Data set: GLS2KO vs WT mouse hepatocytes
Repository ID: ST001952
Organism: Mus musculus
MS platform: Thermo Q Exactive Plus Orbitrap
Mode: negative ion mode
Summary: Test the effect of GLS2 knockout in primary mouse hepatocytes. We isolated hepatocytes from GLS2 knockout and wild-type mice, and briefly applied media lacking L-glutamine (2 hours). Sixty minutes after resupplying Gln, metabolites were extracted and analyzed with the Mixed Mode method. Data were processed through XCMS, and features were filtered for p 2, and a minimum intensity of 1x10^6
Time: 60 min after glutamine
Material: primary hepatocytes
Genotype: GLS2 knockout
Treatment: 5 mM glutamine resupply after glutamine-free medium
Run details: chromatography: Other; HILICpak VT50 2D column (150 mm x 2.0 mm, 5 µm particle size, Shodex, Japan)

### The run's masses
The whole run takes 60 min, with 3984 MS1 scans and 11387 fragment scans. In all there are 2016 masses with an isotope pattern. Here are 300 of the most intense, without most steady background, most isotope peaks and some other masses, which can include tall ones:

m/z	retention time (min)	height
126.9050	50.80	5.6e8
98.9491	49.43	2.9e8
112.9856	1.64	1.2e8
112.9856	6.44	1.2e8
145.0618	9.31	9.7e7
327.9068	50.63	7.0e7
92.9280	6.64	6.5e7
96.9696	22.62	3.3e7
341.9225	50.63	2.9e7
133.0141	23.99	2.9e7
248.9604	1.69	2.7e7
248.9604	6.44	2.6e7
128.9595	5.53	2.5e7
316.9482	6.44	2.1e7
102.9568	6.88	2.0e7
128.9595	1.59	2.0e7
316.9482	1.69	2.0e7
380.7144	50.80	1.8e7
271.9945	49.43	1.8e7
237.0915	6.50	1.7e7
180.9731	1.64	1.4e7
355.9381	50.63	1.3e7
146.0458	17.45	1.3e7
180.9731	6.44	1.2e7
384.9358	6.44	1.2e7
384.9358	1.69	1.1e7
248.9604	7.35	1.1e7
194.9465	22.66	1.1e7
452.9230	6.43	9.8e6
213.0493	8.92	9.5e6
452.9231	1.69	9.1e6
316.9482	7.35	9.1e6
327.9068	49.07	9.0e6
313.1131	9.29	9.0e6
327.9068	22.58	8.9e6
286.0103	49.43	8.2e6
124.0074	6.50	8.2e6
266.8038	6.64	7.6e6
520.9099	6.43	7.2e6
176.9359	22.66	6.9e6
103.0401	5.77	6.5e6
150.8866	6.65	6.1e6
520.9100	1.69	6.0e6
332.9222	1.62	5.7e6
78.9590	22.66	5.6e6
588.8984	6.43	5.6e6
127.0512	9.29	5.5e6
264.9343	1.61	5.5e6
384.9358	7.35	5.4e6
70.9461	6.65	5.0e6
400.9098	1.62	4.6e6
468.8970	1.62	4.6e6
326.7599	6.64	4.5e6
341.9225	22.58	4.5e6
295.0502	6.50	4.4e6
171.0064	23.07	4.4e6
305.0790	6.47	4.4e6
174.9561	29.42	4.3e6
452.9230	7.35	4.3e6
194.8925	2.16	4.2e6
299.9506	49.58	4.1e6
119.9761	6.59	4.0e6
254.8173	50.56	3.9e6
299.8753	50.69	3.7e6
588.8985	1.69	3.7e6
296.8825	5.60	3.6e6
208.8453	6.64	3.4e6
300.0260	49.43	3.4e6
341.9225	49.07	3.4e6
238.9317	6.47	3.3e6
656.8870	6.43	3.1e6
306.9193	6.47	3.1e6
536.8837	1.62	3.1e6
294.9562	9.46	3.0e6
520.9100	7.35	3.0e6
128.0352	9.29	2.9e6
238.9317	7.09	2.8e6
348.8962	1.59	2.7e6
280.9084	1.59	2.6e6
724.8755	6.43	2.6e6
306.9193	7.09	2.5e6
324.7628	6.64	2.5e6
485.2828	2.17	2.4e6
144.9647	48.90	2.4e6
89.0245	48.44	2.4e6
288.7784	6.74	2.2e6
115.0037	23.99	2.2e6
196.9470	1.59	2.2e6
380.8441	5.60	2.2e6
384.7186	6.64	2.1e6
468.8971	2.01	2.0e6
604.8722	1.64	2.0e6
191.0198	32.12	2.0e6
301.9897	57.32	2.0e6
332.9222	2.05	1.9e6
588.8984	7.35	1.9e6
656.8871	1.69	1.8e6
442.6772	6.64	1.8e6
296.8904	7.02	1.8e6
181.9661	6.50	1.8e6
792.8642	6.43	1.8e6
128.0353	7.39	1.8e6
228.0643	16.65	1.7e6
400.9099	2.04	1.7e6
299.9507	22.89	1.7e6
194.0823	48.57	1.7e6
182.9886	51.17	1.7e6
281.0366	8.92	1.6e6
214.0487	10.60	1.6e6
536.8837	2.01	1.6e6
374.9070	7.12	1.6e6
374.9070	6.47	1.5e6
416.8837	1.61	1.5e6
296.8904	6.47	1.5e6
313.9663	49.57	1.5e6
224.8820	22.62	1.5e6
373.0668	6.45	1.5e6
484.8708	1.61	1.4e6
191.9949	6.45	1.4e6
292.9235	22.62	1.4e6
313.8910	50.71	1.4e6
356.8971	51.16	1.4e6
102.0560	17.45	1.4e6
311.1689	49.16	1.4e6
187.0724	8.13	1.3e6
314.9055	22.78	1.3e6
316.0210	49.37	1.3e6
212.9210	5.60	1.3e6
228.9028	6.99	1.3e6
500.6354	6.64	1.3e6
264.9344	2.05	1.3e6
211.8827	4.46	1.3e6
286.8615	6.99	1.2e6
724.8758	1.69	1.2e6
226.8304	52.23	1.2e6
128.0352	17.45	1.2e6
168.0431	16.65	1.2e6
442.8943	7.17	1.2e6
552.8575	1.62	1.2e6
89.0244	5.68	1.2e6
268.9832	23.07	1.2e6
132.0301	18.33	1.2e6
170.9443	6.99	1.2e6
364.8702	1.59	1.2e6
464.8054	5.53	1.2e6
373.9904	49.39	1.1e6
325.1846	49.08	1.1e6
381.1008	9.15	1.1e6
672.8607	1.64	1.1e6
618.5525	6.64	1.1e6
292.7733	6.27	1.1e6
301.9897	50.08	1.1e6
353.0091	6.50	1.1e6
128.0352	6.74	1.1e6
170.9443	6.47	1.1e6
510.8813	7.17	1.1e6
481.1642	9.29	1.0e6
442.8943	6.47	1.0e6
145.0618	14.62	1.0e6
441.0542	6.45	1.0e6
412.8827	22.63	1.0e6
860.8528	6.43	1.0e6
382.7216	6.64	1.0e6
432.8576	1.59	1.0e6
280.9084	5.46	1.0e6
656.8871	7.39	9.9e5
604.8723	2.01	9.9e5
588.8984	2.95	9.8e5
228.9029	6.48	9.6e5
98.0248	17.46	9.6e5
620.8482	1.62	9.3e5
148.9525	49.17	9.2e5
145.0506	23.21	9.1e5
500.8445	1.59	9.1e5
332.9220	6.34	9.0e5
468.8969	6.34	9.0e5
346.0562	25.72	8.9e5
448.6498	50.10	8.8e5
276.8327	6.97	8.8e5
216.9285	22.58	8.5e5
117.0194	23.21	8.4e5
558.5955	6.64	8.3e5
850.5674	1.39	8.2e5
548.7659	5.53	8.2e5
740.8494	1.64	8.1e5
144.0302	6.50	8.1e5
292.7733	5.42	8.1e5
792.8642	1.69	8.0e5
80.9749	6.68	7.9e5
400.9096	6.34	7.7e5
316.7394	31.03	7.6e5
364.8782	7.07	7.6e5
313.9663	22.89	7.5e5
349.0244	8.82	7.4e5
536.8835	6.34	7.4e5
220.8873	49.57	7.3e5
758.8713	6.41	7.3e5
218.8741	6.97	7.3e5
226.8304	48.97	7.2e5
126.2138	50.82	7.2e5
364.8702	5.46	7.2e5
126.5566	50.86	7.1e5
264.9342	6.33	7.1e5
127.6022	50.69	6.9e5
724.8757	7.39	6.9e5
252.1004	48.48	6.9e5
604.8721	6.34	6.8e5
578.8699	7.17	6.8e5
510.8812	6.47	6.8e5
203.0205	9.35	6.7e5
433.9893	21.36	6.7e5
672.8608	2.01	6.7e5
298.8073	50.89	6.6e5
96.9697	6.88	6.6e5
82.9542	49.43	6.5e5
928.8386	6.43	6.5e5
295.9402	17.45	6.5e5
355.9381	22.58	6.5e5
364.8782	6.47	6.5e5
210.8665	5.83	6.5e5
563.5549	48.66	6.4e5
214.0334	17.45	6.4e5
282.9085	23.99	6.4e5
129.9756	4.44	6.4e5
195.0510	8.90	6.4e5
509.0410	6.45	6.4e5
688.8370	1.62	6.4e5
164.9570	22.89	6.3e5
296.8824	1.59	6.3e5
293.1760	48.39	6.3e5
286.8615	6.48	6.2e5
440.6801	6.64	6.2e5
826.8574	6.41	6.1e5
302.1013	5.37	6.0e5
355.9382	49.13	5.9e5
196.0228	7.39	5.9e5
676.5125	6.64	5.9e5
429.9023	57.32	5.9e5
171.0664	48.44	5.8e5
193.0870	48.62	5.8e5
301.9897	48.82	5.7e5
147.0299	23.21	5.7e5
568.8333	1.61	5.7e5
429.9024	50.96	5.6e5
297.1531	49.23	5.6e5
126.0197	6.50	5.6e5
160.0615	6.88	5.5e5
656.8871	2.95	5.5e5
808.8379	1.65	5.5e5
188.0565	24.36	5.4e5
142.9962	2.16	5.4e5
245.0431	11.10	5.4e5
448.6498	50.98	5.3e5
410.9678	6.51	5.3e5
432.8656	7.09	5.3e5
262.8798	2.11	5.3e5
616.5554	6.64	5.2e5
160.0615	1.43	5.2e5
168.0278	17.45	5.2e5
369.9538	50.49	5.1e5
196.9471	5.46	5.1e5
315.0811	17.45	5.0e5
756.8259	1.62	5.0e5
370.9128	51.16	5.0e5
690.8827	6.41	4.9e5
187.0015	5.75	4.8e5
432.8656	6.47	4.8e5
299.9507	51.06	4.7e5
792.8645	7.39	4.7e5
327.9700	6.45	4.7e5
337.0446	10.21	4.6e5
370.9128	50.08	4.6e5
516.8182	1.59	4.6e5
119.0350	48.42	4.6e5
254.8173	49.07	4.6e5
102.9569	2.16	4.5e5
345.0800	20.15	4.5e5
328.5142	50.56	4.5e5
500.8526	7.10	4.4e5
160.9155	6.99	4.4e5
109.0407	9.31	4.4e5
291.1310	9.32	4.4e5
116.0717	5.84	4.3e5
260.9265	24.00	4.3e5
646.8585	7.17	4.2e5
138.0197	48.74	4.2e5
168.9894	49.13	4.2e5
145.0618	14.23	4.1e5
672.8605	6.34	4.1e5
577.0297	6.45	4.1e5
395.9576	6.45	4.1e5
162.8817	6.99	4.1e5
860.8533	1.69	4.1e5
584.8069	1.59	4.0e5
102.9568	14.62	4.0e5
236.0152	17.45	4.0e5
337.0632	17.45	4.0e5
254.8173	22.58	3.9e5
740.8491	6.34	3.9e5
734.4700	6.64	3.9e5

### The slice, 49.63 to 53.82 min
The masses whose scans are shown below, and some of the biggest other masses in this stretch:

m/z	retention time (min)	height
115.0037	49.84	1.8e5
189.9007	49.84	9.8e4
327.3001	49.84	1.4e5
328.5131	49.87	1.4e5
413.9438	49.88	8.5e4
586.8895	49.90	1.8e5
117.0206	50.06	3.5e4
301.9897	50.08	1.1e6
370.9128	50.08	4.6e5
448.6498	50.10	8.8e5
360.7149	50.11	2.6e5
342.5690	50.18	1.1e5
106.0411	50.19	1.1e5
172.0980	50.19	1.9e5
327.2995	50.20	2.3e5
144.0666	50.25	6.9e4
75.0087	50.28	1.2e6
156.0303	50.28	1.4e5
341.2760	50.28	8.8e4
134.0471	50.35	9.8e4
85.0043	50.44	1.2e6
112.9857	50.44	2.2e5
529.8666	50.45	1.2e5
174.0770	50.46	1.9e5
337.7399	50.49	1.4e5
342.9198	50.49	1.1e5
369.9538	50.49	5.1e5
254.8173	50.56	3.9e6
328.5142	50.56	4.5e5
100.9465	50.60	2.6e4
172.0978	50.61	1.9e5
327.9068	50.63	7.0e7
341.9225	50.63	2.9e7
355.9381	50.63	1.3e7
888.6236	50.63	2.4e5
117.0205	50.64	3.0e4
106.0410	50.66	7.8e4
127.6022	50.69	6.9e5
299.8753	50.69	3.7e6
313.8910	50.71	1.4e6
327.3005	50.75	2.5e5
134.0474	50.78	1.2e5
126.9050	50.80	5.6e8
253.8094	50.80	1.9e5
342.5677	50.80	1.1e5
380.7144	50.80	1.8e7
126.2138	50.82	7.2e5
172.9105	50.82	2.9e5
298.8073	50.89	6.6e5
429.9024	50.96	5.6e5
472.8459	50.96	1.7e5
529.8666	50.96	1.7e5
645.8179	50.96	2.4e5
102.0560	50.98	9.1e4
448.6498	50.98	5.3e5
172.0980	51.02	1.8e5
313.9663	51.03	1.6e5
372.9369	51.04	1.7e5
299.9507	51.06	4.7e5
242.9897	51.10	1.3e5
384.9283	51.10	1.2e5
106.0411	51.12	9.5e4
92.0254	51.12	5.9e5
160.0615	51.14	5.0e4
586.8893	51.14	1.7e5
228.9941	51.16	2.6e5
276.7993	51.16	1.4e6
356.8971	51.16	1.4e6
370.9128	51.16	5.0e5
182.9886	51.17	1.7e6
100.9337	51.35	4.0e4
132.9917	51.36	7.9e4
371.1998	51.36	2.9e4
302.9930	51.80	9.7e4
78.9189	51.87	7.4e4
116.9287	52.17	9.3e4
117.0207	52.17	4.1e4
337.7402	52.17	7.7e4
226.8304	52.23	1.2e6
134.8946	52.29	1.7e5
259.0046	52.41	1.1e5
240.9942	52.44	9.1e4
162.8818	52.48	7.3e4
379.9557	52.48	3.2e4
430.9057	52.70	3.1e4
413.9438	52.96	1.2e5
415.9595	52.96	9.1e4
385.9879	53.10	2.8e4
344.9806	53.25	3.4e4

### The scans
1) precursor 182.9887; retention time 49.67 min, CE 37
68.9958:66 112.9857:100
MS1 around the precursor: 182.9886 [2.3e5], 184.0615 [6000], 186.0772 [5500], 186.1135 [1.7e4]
The ion is C3HF6O2-. (p = 0.92).
Peak assignments: 68.9958 CF3-; 112.9857 C2F3O2- (loss of CHF3)

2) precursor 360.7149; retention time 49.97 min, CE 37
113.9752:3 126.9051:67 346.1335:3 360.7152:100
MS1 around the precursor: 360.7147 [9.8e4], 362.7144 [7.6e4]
Reads as inorganic or metal-containing ion. This scan alone may not settle the call. (p = 0.78)

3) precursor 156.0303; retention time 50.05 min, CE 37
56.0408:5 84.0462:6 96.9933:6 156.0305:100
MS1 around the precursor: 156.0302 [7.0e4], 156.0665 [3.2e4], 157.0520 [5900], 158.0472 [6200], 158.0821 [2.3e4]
Likely formula C6H7NO4 ([M-H]-, ion C6H6NO4-). (p = 0.73).
Peak assignments: 84.0462 C4H6NO- (loss of C2O3); 96.9933 C4HO3- (loss of C2H5NO); 156.0305 C6H6NO4- (precursor)
Possible structures for C6H7NO4 [M-H]- (probability): 4,6-dioxopiperidine-2-carboxylic acid, O=C1CC(=O)NC(C(=O)O)C1: 7%; N-(2-hydroxy-5-oxofuran-2-yl)acetamide, CC(=O)NC1(O)C=CC(=O)O1: 5%; 2-oxo-2-(3-oxopyrrolidin-1-yl)acetic acid, O=C1CCN(C(=O)C(=O)O)C1: 4%; O=CN1CCC(=O)C1C(=O)O (in silico): 3%; none of these: 81%

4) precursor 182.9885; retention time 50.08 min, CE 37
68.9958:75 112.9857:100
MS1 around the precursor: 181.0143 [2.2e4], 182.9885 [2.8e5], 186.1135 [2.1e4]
Tentative composition C3HF6O2-. (p = 0.82).
Peak assignments: 68.9958 CF3-; 112.9857 C2F3O2- (loss of CHF3)

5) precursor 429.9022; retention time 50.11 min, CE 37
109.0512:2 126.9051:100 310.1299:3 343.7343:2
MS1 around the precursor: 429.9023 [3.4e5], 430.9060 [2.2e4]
Reads as inorganic or metal-containing ion. (p = 0.65)

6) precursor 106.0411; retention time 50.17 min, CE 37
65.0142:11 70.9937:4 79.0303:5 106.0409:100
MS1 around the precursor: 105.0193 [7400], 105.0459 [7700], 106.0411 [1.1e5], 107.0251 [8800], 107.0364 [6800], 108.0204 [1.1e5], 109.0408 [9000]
The ion is C5H4N3-. (p = 0.99).
Peak assignments: 65.0142 C3HN2- (loss of C2H3N); 79.0303 C4H3N2- (loss of HCN); 106.0409 C5H4N3- (precursor)

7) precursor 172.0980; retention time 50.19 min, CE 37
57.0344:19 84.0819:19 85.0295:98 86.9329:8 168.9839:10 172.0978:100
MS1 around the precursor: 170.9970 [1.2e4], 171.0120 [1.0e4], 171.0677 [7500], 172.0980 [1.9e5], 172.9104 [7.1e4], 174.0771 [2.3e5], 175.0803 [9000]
Likely formula C8H15NO3 ([M-H]-, ion C8H14NO3-). (p = 0.97).
Peak assignments: 57.0344 C3H5O-; 84.0819 C5H10N- (loss of C3H4O3); 85.0295 C4H5O2- (loss of C4H9NO); 172.0978 C8H14NO3- (precursor)
Possible structures for C8H15NO3 [M-H]- (probability): CC(C)(C(=O)O)N1CCOCC1: 32%; none of these: 68%

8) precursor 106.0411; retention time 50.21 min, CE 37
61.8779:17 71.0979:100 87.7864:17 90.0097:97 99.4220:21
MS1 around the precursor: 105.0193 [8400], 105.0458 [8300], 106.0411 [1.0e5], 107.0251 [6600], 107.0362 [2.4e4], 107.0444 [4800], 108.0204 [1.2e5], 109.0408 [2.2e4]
The ion is C5H4N3-. This scan alone may not settle the call. Some main peaks are unassigned, so the spectrum may be mixed.

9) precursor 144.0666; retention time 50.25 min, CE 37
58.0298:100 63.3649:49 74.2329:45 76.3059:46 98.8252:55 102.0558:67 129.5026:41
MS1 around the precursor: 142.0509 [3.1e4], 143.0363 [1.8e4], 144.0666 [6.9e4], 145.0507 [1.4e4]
[M-H]- of C6H11NO3; best candidate, uncertain: 4-acetamidobutanoate, CC(=O)NCCCC(=O)O.

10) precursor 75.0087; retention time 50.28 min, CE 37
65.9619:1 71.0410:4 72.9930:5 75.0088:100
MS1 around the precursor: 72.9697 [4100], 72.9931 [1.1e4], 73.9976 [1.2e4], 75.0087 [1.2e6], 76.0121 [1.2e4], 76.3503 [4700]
Likely formula C2H4O3 ([M-H]-, ion C2H3O3-).

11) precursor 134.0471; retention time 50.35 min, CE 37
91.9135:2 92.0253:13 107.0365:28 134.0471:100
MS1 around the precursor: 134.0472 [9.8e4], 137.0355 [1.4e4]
[M-H]- of C5H5N5; best candidate, uncertain: Adenine, Nc1nc[nH]c2ncnc1-2. (p = 0.60).
Peak assignments: 92.0253 C4H2N3- (loss of CH2N2); 107.0365 C4H3N4- (loss of HCN); 134.0471 C5H4N5- (precursor)
Possible structures for C5H5N5 [M-H]- (probability): Adenine, Nc1nc[nH]c2ncnc1-2: 60%; 1H-Pyrazolo[3,4-d]pyrimidin-4-amine, Nc1ncnc2[nH]ncc12: 16%; none of these: 24%

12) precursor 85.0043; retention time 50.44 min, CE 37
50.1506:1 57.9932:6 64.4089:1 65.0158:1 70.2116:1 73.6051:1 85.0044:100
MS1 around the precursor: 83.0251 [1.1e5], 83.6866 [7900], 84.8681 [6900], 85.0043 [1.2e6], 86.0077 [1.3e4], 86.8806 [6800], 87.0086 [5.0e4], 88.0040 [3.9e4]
Likely formula C2H2N2O2 ([M-H]-, ion C2HN2O2-). (p = 0.94).
Peak assignments: 57.9932 CNO2- (loss of HCN); 85.0044 C2HN2O2- (precursor)

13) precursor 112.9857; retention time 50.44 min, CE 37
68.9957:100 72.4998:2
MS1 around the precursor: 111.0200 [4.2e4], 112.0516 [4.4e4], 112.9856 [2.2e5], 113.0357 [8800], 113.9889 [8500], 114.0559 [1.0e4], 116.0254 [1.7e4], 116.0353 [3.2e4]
Likely Trifluoroacetic acid, O=C(O)C(F)(F)F (C2HF3O2, [M-H]-). This scan alone may not settle the call. (p = 0.77).
Peak assignments: 68.9957 CF3- (loss of CO2)
Possible structures for C2HF3O2 [M-H]- (probability): Trifluoroacetic acid, O=C(O)C(F)(F)F: 77%; none of these: 23%

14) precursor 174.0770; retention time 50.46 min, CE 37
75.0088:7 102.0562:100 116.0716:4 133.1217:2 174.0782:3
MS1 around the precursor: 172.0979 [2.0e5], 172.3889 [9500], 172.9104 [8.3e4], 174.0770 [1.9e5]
Likely formula C7H13NO4 ([M-H]-, ion C7H12NO4-). (p = 0.98). Likely class: Carboxylic acids and derivatives.
Peak assignments: 75.0088 C2H3O3- (loss of C5H9NO); 102.0562 C4H8NO2- (loss of C3H4O2); 174.0782 C7H12NO4- (precursor)

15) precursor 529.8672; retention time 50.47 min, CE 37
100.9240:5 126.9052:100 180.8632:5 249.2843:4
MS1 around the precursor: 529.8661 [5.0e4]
Reads as inorganic or metal-containing ion. (p = 0.65)

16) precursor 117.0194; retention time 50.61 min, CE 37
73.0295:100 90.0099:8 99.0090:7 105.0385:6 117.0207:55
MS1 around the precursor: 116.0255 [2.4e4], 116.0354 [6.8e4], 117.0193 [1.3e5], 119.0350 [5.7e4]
Likely formula C4H6O4 ([M-H]-, ion C4H5O4-). (p = 0.99).
Peak assignments: 73.0295 C3H5O2- (loss of CO2); 99.0090 C4H3O3- (loss of H2O); 117.0207 C4H5O4- (precursor)
Possible structures for C4H6O4 [M-H]- (probability): Succinic acid, O=C(O)CCC(=O)O: 30%; Methylmalonic acid, CC(C(=O)O)C(=O)O: 4%; none of these: 66%

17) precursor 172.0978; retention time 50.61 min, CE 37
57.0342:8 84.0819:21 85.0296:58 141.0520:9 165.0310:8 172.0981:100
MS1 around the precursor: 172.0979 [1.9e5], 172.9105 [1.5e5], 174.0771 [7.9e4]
Likely formula C8H15NO3 ([M-H]-, ion C8H14NO3-). (p = 0.96).
Peak assignments: 57.0342 C3H5O-; 84.0819 C5H10N- (loss of C3H4O3); 85.0296 C4H5O2- (loss of C4H9NO); 172.0981 C8H14NO3- (precursor)
Possible structures for C8H15NO3 [M-H]- (probability): CC(C)(C(=O)O)N1CCOCC1: 32%; none of these: 68%

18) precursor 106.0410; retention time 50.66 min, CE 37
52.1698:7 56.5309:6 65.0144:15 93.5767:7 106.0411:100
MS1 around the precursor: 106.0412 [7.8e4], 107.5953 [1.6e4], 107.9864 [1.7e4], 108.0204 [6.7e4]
Tentative composition C5H4N3-. Possibly formed in the source.

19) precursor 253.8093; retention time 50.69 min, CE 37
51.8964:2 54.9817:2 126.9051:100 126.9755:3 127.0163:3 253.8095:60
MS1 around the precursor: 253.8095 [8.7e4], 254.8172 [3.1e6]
Reads as inorganic or metal-containing ion. (p = 0.65)

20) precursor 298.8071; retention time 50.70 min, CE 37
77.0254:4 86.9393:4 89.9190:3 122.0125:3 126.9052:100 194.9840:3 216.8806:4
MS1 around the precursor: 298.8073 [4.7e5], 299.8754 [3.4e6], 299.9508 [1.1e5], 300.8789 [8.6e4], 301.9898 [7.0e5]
Reads as inorganic or metal-containing ion. (p = 0.65)

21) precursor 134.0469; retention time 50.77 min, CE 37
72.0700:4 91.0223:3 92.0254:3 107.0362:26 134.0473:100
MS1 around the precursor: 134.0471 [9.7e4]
Likely Adenine, Nc1nc[nH]c2ncnc1-2 (C5H5N5, [M-H]-). (p = 0.72).
Peak assignments: 92.0254 C4H2N3- (loss of CH2N2); 107.0362 C4H3N4- (loss of HCN); 134.0473 C5H4N5- (precursor)
Possible structures for C5H5N5 [M-H]- (probability): Adenine, Nc1nc[nH]c2ncnc1-2: 72%; 1H-Pyrazolo[3,4-d]pyrimidin-4-amine, Nc1ncnc2[nH]ncc12: 4%; none of these: 24%

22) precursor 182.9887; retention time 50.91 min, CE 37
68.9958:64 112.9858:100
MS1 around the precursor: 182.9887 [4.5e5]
The ion is C3HF6O2-. (p = 0.99).
Peak assignments: 68.9958 CF3-; 112.9858 C2F3O2- (loss of CHF3)

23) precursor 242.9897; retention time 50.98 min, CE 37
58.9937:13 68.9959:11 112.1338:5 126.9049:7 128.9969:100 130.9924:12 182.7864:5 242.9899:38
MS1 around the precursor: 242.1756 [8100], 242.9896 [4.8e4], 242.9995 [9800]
Tentative composition C5H2F7O3-. Some main peaks are unassigned, so the spectrum may be mixed.

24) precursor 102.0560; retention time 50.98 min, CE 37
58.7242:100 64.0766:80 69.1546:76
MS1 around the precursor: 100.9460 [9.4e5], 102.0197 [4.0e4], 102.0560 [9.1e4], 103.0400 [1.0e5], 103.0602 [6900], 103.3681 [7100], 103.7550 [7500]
The ion is C4H8NO2-. This scan alone may not settle the call. Some main peaks are unassigned, so the spectrum may be mixed.

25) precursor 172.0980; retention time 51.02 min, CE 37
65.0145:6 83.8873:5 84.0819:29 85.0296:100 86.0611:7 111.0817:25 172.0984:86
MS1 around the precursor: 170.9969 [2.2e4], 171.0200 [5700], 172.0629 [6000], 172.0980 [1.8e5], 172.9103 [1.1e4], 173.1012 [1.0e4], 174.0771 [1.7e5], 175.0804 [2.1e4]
Likely formula C8H15NO3 ([M-H]-, ion C8H14NO3-). (p = 0.98).
Peak assignments: 84.0819 C5H10N- (loss of C3H4O3); 85.0296 C4H5O2- (loss of C4H9NO); 86.0611 C4H8NO- (loss of C4H6O2); 111.0817 C7H11O- (loss of CH3NO2); 172.0984 C8H14NO3- (precursor)

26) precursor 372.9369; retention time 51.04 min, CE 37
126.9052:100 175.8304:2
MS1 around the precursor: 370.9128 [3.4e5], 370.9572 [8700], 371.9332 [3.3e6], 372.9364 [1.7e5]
Reads as inorganic or metal-containing ion. (p = 0.65)

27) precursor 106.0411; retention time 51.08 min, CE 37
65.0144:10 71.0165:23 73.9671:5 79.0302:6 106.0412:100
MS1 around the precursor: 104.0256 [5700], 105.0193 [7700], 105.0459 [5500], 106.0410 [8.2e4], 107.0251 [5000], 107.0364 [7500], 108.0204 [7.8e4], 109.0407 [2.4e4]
The ion is C5H4N3-.

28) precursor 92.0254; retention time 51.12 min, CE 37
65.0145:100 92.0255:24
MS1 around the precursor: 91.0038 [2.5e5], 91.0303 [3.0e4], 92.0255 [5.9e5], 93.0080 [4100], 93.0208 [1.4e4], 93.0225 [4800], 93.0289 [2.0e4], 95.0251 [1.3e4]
Likely formula C4H3N3 ([M-H]-, ion C4H2N3-). (p = 0.99). Likely class: Organonitrogen compounds.
Peak assignments: 65.0145 C3HN2- (loss of HCN); 92.0255 C4H2N3- (precursor)
Possible structures for C4H3N3 [M-H]- (probability): 2-(aminomethylidene)propanedinitrile, N#CC(C#N)=CN: 47%; 2-aminobut-2-enedinitrile, N#CC=C(N)C#N: 5%; 1H-pyrazole-4-carbonitrile, N#Cc1cn[nH]c1: 4%; none of these: 44%

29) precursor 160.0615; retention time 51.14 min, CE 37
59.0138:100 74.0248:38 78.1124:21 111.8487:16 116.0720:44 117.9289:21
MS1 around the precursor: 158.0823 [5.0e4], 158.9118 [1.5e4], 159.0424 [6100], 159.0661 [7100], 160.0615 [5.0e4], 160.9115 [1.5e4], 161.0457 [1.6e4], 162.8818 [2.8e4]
The ion is C6H10NO4-. (p = 1.00).
Peak assignments: 59.0138 C2H3O2-; 74.0248 C2H4NO2- (loss of C4H6O2); 116.0720 C5H10NO2- (loss of CO2)

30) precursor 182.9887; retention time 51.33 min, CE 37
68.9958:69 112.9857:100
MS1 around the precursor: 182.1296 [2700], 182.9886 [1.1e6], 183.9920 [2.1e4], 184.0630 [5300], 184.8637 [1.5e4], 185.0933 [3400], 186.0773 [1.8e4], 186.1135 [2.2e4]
The ion is C3HF6O2-. (p = 0.92).
Peak assignments: 68.9958 CF3-; 112.9857 C2F3O2- (loss of CHF3)

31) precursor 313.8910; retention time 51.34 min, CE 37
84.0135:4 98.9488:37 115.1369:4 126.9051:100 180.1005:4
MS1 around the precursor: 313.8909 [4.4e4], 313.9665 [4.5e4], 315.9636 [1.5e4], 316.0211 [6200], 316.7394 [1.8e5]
Reads as inorganic or metal-containing ion. (p = 0.65) The spectrum may be mixed.

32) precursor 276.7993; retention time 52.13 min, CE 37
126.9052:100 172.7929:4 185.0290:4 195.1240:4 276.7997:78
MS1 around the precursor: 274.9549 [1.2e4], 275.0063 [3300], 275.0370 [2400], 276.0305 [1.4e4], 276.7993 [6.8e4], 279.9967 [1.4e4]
Reads as inorganic or metal-containing ion. (p = 0.65)

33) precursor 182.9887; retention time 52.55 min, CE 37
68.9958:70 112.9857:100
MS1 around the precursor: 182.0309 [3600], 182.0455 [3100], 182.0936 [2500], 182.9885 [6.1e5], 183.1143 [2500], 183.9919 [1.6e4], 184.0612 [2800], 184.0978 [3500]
The ion is C3HF6O2-. (p = 0.99).
Peak assignments: 68.9958 CF3-; 112.9857 C2F3O2- (loss of CHF3)

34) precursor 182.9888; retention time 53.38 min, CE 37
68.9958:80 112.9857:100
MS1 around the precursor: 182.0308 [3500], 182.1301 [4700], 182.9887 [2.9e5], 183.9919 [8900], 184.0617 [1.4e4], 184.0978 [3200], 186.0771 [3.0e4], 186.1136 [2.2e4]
The ion is C3HF6O2-. (p = 0.96).
Peak assignments: 68.9958 CF3-; 112.9857 C2F3O2- (loss of CHF3)

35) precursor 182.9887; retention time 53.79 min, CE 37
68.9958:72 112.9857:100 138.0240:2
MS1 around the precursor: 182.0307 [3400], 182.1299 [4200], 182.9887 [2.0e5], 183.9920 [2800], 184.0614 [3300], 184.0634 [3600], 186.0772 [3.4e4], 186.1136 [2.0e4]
The ion is C3HF6O2-. (p = 0.92).
Peak assignments: 68.9958 CF3-; 112.9857 C2F3O2- (loss of CHF3)

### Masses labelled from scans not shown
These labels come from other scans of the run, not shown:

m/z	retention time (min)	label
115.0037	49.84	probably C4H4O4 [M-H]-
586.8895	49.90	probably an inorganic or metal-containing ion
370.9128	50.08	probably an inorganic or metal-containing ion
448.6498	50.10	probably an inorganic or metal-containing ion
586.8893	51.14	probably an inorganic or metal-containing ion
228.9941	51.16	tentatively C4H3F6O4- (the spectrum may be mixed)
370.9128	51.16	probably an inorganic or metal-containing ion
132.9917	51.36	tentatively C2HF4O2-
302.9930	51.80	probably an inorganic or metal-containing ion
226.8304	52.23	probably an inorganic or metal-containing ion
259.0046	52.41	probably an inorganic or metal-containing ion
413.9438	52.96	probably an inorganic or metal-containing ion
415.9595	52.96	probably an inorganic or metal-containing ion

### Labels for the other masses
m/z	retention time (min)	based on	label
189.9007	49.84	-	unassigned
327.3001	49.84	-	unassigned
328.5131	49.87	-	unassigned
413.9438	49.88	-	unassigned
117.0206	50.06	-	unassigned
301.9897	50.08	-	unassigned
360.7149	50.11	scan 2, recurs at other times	probably an inorganic or metal-containing ion (perhaps background, or a peak's tail)
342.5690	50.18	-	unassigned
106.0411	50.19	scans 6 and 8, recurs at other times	C5H4N3- (perhaps background, or a peak's tail)
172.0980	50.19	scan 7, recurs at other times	probably C8H15NO3 [M-H]- (perhaps background, or a peak's tail)
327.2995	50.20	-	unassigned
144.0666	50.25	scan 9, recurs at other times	tentatively 4-acetamidobutanoate, C6H11NO3 [M-H]- (perhaps background, or a peak's tail)
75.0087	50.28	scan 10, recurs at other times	probably C2H4O3 [M-H]- (perhaps background, or a peak's tail)
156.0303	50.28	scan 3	probably C6H7NO4 [M-H]-
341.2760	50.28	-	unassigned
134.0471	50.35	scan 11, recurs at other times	tentatively Adenine, C5H5N5 [M-H]- (perhaps background, or a peak's tail)
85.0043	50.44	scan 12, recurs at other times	probably C2H2N2O2 [M-H]- (perhaps background, or a peak's tail)
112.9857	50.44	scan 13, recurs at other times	likely Trifluoroacetic acid, C2HF3O2 [M-H]-, usually a lab contaminant (perhaps background, or a peak's tail)
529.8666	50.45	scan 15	probably an inorganic or metal-containing ion
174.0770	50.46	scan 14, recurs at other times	probably C7H13NO4 [M-H]- (perhaps background, or a peak's tail)
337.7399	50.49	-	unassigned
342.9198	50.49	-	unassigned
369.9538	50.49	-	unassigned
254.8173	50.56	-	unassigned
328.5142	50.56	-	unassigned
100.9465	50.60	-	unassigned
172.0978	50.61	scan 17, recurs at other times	probably C8H15NO3 [M-H]- (perhaps background, or a peak's tail)
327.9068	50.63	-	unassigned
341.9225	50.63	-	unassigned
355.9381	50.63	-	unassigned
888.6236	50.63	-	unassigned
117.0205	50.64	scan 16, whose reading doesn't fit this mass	unassigned
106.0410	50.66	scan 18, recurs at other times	tentatively C5H4N3- (perhaps background, or a peak's tail)
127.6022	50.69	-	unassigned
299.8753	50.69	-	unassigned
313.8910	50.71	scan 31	probably an inorganic or metal-containing ion
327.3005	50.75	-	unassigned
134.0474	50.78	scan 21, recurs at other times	likely Adenine, C5H5N5 [M-H]- (perhaps background, or a peak's tail)
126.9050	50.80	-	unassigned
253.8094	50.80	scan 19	probably an inorganic or metal-containing ion
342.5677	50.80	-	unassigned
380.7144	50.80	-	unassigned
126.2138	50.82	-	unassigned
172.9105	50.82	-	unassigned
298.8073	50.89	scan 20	probably an inorganic or metal-containing ion
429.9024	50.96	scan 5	probably an inorganic or metal-containing ion
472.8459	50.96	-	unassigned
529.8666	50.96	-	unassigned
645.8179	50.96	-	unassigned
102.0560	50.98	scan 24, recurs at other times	probably C4H8NO2- (the spectrum may be mixed) (perhaps background, or a peak's tail)
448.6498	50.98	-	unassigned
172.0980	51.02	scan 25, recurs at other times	probably C8H15NO3 [M-H]- (perhaps background, or a peak's tail)
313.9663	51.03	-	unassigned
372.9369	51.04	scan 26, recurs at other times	probably an inorganic or metal-containing ion (perhaps background, or a peak's tail)
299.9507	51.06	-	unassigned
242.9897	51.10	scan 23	tentatively C5H2F7O3- (the spectrum may be mixed)
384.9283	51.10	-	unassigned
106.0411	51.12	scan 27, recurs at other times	probably C5H4N3- (perhaps background, or a peak's tail)
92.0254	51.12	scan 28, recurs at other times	probably C4H3N3 [M-H]- (perhaps background, or a peak's tail)
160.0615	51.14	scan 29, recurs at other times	C6H10NO4- (perhaps background, or a peak's tail)
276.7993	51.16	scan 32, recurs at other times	probably an inorganic or metal-containing ion (perhaps background, or a peak's tail)
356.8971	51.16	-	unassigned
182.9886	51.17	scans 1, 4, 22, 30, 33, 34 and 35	C3HF6O2-
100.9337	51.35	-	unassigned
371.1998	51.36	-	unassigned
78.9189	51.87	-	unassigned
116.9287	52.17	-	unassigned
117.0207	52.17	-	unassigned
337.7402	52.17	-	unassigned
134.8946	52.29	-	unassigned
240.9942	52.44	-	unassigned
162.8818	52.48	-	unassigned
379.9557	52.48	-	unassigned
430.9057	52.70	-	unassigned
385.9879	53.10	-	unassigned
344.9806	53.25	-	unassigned